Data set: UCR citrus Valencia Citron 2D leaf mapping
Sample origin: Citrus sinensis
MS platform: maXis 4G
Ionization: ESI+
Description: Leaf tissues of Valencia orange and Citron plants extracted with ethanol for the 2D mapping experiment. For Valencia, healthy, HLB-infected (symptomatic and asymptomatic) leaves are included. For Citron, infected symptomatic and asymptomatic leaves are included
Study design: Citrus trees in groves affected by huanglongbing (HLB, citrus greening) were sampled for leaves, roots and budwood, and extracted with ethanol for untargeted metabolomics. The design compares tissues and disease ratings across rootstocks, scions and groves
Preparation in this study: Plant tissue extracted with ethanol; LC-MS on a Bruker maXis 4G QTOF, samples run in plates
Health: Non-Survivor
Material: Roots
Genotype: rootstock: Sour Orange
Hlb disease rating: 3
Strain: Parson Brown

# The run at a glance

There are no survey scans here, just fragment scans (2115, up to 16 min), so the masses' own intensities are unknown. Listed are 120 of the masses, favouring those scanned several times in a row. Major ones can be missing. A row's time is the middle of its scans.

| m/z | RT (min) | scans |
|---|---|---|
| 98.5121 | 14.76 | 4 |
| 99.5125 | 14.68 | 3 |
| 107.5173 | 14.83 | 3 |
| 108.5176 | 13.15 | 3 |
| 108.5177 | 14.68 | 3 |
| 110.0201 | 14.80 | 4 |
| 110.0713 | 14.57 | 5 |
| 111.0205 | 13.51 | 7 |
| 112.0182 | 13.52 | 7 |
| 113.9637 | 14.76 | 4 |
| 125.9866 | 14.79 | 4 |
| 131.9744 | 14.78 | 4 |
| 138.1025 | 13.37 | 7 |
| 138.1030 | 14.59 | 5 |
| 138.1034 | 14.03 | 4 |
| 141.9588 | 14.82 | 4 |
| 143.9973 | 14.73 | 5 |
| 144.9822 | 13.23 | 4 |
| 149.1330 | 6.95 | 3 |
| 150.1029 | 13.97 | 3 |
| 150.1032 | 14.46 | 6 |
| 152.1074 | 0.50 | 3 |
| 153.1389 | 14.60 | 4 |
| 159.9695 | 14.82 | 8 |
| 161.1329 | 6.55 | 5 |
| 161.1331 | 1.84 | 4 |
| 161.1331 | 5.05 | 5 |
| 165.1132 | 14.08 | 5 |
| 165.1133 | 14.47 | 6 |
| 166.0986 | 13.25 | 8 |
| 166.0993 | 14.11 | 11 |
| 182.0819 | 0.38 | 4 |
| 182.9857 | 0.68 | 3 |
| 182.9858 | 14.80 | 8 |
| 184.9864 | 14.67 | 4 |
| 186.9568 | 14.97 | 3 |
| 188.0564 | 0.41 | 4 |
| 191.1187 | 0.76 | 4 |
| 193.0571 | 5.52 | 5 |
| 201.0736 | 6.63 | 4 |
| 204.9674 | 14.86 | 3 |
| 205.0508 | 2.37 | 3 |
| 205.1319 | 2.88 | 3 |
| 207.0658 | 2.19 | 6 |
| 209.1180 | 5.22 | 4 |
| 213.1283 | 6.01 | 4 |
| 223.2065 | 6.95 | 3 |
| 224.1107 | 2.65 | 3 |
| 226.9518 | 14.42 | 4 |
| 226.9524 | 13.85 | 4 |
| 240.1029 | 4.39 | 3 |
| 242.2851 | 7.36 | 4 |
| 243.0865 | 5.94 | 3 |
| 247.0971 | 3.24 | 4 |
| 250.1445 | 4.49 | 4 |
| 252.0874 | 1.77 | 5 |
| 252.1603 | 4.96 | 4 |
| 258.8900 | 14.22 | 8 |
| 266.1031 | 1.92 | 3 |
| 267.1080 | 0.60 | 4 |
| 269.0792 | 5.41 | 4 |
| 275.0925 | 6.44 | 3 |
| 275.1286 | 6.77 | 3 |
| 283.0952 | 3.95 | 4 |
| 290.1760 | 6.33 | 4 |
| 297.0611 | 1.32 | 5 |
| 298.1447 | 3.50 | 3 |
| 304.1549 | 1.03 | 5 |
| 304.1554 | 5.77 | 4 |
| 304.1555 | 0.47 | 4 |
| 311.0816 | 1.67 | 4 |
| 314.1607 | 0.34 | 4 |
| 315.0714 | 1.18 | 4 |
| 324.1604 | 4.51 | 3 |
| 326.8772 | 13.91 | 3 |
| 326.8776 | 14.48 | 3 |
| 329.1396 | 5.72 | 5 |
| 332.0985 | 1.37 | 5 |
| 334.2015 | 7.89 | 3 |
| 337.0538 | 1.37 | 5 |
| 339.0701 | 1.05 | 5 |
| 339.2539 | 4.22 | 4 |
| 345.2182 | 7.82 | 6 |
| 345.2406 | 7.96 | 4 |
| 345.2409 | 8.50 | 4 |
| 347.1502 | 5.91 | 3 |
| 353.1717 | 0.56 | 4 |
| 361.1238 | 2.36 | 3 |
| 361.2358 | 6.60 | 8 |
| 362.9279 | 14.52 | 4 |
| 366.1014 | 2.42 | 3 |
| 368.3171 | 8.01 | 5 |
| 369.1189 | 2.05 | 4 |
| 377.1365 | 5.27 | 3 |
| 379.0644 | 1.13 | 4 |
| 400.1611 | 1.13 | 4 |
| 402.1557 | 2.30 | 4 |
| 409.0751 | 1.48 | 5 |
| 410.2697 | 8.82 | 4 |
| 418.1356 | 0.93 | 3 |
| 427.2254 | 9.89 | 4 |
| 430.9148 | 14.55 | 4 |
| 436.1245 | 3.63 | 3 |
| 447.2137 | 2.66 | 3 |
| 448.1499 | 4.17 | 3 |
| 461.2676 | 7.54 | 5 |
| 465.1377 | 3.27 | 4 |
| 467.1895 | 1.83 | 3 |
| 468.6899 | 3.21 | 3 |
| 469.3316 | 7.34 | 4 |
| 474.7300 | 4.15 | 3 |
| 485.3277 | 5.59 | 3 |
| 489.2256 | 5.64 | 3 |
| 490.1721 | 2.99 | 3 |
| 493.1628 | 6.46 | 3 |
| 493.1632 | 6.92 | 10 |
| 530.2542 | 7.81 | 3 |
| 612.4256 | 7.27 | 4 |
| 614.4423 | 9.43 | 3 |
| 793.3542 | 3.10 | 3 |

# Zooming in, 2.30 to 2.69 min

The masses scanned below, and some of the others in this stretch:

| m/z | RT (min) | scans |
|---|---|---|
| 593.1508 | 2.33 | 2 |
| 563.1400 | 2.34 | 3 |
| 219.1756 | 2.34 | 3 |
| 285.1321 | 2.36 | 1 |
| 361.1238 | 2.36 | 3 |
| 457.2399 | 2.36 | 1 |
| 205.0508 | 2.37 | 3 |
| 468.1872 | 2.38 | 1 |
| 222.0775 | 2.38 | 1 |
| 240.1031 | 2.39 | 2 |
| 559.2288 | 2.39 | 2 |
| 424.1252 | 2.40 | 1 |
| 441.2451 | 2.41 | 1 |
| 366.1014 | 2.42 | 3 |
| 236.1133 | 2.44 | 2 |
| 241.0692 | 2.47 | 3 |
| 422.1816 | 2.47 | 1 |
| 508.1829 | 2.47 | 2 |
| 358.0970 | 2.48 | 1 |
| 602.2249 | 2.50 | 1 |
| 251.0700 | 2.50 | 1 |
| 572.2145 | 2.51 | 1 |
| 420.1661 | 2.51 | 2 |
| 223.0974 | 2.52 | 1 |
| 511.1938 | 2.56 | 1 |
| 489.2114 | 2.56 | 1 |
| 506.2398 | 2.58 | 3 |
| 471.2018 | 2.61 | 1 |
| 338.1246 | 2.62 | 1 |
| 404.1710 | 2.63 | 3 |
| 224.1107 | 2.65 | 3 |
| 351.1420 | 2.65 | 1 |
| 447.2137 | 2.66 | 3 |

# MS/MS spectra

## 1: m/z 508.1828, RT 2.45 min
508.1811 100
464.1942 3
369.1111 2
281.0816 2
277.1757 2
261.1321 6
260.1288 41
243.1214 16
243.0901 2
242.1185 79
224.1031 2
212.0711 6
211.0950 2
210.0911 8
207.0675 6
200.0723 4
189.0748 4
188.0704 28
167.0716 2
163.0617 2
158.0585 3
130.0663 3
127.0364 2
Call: Likely formula C24H29NO11 ([M+H]+, ion C24H30NO11+). Confidence 0.91. Likely class: Quinolines and derivatives.
Fragment ions:
508.1811: C24H30NO11+ (precursor)
260.1288: C15H18NO3+
242.1185: C15H16NO2+
212.0711: C13H10NO2+
210.0911: C14H12NO+
188.0704: C11H10NO2+

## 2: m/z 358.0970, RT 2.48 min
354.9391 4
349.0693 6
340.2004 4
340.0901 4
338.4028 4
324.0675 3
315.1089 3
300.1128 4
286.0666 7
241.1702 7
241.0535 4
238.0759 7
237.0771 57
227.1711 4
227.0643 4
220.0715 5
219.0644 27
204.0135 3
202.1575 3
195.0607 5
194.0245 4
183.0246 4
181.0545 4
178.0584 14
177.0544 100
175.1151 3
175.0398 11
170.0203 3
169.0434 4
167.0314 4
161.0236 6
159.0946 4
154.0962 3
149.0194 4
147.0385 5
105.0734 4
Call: Best ion formula, uncertain: C15H20NO7S+. Confidence 0.85.
Fragment ions:
238.0759: C8H16NO5S+
219.0644: C12H11O4+
177.0544: C10H9O3+
175.0398: C10H7O3+
161.0236: C9H5O3+
105.0734: C5H13S+

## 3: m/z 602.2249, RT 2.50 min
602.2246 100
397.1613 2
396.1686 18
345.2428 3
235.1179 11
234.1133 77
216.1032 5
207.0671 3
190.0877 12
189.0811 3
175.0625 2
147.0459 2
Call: Best ion formula, uncertain: C30H36NO12+. Confidence 0.65.
Fragment ions:
602.2246: C30H36NO12+ (precursor)
396.1686: C19H26NO8+
234.1133: C13H16NO3+
216.1032: C13H14NO2+
190.0877: C11H12NO2+

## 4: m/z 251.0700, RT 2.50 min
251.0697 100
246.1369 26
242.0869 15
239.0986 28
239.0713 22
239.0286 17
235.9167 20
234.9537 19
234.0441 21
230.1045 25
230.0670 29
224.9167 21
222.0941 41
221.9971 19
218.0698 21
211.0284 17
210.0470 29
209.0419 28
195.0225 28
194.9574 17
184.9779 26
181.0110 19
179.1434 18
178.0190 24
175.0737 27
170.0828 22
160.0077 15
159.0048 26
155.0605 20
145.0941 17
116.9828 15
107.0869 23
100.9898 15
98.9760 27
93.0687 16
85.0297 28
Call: Best ion formula, uncertain: C14H12NaO3+. Another ion of the same compound would help confirm this. Much of the strong signal is not assigned to this ion.

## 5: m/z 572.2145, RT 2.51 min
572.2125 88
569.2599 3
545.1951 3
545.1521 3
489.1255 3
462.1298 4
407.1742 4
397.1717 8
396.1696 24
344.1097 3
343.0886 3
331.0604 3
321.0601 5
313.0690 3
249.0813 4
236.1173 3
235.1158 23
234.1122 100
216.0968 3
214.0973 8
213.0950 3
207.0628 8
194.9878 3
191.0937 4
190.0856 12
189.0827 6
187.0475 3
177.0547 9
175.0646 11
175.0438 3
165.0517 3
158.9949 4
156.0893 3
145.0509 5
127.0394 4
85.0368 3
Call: Best ion formula, uncertain: C29H34NO11+. Confidence 0.71.
Fragment ions:
572.2125: C29H34NO11+ (precursor)
321.0601: C15H13O8+
234.1122: C13H16NO3+
190.0856: C11H12NO2+
177.0547: C10H9O3+
127.0394: C6H7O3+

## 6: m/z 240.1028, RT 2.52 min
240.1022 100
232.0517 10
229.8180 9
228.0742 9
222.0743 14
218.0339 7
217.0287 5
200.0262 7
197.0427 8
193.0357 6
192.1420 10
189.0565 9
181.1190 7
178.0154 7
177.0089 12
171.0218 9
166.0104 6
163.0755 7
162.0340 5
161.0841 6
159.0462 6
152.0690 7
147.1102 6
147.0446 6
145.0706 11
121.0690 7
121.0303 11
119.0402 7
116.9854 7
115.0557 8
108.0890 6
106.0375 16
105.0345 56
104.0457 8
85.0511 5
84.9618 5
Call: Ranked ion formulas (unconfirmed): C15H14NO2+, score 0.10.

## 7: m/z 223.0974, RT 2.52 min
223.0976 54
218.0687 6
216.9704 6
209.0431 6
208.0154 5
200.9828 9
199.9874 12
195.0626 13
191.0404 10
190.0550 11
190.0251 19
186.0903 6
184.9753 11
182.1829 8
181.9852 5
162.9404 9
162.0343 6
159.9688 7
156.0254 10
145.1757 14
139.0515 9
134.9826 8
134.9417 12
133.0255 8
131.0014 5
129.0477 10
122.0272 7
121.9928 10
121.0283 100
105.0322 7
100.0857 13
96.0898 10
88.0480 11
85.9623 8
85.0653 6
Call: The ion is C12H15O4+. A better scan would help confirm this.

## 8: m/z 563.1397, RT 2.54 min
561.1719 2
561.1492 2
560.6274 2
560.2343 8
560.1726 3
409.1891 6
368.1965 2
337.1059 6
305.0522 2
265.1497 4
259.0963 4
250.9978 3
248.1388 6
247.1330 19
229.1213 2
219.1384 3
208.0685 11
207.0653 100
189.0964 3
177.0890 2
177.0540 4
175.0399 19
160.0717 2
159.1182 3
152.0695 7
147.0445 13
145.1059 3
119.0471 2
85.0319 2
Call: Likely formula C26H26O14 ([M+H]+, ion C26H27O14+). Confidence 0.82.
Candidates for C26H26O14 [M+H]+, with the chance of each:
COc1cc(C=CC(=O)C(O)(C(=O)O)C(O)(C(=O)O)C(=O)C=Cc2cc(OC)c(O)c(OC)c2)cc(OC)c1O (0.09)
COc1cc(C=CC(=O)OC(C(=O)O)C(OC(=O)C=Cc2cc(OC)c(O)c(OC)c2)C(=O)O)cc(OC)c1O (in silico) (0.08)
something else (0.83)
Fragment ions:
337.1059: C20H17O5+
247.1330: C15H19O3+
207.0653: C11H11O4+
177.0540: C10H9O3+
175.0399: C10H7O3+
147.0445: C9H7O2+

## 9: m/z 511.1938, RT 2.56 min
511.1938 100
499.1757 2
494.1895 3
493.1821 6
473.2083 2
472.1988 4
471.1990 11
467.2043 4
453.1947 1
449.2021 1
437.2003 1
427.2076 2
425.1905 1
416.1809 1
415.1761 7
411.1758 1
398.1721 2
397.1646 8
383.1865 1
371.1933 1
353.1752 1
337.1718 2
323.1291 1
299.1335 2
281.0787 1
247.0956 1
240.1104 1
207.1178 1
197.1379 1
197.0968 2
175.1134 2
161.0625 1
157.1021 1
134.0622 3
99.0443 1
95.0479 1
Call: Best ion formula, uncertain: C26H32NaO9+. Confidence 0.69.
Candidates for C26H32O9 [M+Na]+, with the chance of each:
Ichangin, CC(C)(O)C1CC(=O)C2(C)C(CCC3(C)C(c4ccoc4)OC(=O)C4OC432)C12COC(=O)CC2O (0.20)
CC1(C)OC(=O)CC(O)C2(C)C1CC(=O)C1(C)C2C(O)CC2(C)C(c3ccoc3)OC(=O)C3OC321 (0.10)
something else (0.70)
Fragment ions:
511.1938: C26H32NaO9+ (precursor)
493.1821: C26H30NaO8+ (loss of H2O)
467.2043: C25H32NaO7+ (loss of CO2)
425.1905: C23H30NaO6+ (loss of C3H2O3)
411.1758: C22H28NaO6+
383.1865: C23H27O5+
299.1335: C11H23O9+
207.1178: C16H15+
197.0968: C14H13O+
157.1021: C12H13+
99.0443: C5H7O2+

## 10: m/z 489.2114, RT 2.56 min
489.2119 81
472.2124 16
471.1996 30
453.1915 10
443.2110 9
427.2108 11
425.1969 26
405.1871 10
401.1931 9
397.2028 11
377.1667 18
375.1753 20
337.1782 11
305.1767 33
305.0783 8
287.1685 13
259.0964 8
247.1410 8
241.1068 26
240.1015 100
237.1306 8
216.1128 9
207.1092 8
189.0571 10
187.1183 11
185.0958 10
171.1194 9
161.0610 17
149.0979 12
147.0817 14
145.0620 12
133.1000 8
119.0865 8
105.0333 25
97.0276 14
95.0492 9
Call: Best ion formula, uncertain: C26H33O9+. Confidence 0.60.
Candidates for C26H32O9 [M+H]+, with the chance of each:
Ichangin, CC(C)(O)C1CC(=O)C2(C)C(CCC3(C)C(c4ccoc4)OC(=O)C4OC432)C12COC(=O)CC2O (0.04)
isolimonoic acid, CC1(C)OCC2(C(O)CC(=O)O)C1CC(=O)C1(C)C2CCC2(C)C(c3ccoc3)OC(=O)C3OC321 (0.04)
Limonoate A-ring-lactone, CC1(C)OC2CC(=O)OCC23C1CC(=O)C1(C)C3CCC(C)(C(O)c2ccoc2)C12OC2C(=O)O (0.03)
something else (0.89)
Fragment ions:
489.2119: C26H33O9+ (precursor)
471.1996: C26H31O8+ (loss of H2O)
453.1915: C26H29O7+ (loss of 2 H2O)
427.2108: C25H31O6+ (loss of CH2O3)
425.1969: C25H29O6+ (loss of CH2O2 + H2O)
405.1871: C22H29O7+ (loss of C4H4O2)
401.1931: C23H29O6+ (loss of C3H4O3)
397.2028: C24H29O5+ (loss of C2H4O4)
337.1782: C22H25O3+
305.1767: C18H25O4+
259.0964: C15H15O4+
185.0958: C13H13O+
161.0610: C10H9O2+
147.0817: C10H11O+
133.1000: C10H13+
119.0865: C9H11+
105.0333: C7H5O+
97.0276: C5H5O2+
95.0492: C6H7O+

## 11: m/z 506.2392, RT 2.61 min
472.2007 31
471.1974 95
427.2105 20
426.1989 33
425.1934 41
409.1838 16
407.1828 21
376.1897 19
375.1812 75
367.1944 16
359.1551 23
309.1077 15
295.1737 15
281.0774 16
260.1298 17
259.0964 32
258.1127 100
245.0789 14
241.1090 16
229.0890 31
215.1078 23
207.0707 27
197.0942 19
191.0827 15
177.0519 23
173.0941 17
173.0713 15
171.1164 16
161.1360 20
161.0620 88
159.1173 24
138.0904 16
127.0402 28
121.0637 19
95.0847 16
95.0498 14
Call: Best ion formula, uncertain: C26H36NO9+. A better scan would help confirm this. Confidence 0.82.
Fragment ions:
471.1974: C26H31O8+ (loss of H2O + NH3)
427.2105: C25H31O6+ (loss of CH5NO3)
425.1934: C25H29O6+
409.1838: C21H29O8+ (loss of C5H7NO)
407.1828: C25H27O5+
376.1897: C24H26NO3+
375.1812: C21H27O6+
367.1944: C16H31O9+
295.1737: C13H27O7+
260.1298: C15H18NO3+
259.0964: C15H15O4+
258.1127: C15H16NO3+
245.0789: C14H13O4+
215.1078: C14H15O2+
197.0942: C14H13O+
171.1164: C13H15+
159.1173: C12H15+
127.0402: C6H7O3+
121.0637: C8H9O+
95.0847: C7H11+
95.0498: C6H7O+

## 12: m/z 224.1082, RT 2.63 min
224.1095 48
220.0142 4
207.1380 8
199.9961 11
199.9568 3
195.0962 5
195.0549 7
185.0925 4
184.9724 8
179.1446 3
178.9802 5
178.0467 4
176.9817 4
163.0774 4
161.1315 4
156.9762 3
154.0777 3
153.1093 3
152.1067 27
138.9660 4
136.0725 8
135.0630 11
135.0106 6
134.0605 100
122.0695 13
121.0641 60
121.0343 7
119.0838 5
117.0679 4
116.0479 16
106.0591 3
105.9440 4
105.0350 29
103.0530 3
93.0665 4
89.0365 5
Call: Likely formula C12H17NOS ([M+H]+, ion C12H18NOS+). A better scan would help confirm this. Confidence 0.76.
Fragment ions:
224.1095: C12H18NOS+ (precursor)
161.1315: C12H17+ (loss of HNOS)
152.1067: C9H14NO+ (loss of C3H4S)
134.0605: C8H8NO+ (loss of C4H10S)
121.0641: C8H9O+
116.0479: C8H6N+

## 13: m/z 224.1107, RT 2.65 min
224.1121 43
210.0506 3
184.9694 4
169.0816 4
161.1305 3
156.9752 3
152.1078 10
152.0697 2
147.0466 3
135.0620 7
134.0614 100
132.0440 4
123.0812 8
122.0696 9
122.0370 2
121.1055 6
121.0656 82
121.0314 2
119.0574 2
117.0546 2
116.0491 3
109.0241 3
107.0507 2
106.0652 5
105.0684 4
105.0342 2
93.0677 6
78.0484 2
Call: The ion is C12H18NOS+. Confidence 0.99.
Candidates for C12H17NOS [M+H]+, with the chance of each:
S-butyl 2-(methylamino)benzenecarbothioate, CCCCSC(=O)c1ccccc1NC (0.11)
something else (0.89)
Fragment ions:
224.1121: C12H18NOS+ (precursor)
152.1078: C9H14NO+ (loss of C3H4S)
134.0614: C8H8NO+ (loss of C4H10S)
132.0440: C8H6NO+
123.0812: C8H11O+
121.0656: C8H9O+
106.0652: C7H8N+
105.0684: C8H9+

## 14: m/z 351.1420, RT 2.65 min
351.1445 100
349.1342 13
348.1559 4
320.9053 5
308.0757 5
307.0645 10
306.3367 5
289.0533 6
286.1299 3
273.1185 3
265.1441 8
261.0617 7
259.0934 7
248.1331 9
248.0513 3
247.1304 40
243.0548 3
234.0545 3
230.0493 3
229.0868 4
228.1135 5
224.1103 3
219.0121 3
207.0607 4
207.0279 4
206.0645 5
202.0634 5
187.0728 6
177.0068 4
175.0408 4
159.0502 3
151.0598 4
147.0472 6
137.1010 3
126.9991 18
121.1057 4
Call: Likely formula C16H24O7 ([M+Na]+, ion C16H24NaO7+). A better scan would help confirm this. Confidence 0.90.
Fragment ions:
351.1445: C16H24NaO7+ (precursor)
265.1441: C15H21O4+ (loss of CH3NaO3)
259.0934: C13H16NaO4+ (loss of C3H8O3)
229.0868: C14H13O3+
207.0607: C9H12NaO4+
207.0279: C8H8NaO5+
187.0728: C10H12NaO2+
151.0598: C5H11O5+
126.9991: C3H4NaO4+

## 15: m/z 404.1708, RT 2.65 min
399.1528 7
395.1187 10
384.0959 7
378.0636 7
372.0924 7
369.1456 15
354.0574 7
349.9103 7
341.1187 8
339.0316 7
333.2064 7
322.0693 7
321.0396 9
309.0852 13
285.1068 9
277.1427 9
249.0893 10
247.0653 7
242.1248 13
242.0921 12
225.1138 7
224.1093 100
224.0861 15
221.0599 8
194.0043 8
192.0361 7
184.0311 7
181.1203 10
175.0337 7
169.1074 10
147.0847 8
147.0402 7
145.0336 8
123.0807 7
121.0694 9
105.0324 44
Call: The ion is C21H26NO7+. A better scan would help confirm this. Much of the strong signal is not assigned to this ion.

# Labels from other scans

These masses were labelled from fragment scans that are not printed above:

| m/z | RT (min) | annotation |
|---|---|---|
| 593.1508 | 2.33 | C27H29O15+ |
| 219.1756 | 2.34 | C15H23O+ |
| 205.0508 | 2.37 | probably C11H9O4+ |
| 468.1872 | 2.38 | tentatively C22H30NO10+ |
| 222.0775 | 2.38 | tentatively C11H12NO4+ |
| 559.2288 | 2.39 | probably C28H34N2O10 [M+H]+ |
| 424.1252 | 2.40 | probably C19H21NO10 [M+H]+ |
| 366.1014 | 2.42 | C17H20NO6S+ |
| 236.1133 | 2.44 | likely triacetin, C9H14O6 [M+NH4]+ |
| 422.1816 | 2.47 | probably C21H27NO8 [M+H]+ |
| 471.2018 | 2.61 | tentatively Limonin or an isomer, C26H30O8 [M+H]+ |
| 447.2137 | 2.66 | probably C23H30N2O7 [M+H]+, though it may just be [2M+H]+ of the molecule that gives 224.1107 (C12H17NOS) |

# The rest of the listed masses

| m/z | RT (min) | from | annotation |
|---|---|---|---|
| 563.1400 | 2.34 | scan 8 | probably C26H26O14 [M+H]+ |
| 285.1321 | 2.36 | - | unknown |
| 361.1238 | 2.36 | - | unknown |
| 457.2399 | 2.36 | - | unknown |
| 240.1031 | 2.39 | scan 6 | unknown |
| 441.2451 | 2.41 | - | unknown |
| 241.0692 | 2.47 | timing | probably [M+Na]+ of the molecule that gives 236.1133 (likely triacetin) |
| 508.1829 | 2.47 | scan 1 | probably C24H29NO11 [M+H]+ |
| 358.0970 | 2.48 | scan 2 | tentatively C15H20NO7S+ |
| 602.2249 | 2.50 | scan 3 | tentatively C30H36NO12+ |
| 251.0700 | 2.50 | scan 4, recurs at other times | tentatively C14H12NaO3+ (the spectrum may be mixed) (perhaps background, or a peak's tail) |
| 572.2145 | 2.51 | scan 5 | tentatively C29H34NO11+ |
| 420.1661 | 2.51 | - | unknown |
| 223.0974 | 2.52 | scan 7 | probably C12H15O4+ |
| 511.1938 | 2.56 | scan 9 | tentatively C26H32NaO9+ |
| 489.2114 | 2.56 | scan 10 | tentatively C26H33O9+ |
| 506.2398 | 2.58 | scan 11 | tentatively C26H36NO9+ |
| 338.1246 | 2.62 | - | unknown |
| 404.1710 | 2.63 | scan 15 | probably C21H26NO7+ (the spectrum may be mixed) |
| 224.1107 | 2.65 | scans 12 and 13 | probably C12H17NOS [M+H]+ |
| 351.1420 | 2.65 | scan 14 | probably C16H24O7 [M+Na]+ |

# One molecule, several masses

- At 2.44 min, 2 masses probably come from one molecule, likely triacetin (C9H14O6): 236.1133 [M+NH4]+ and 241.0692 [M+Na]+.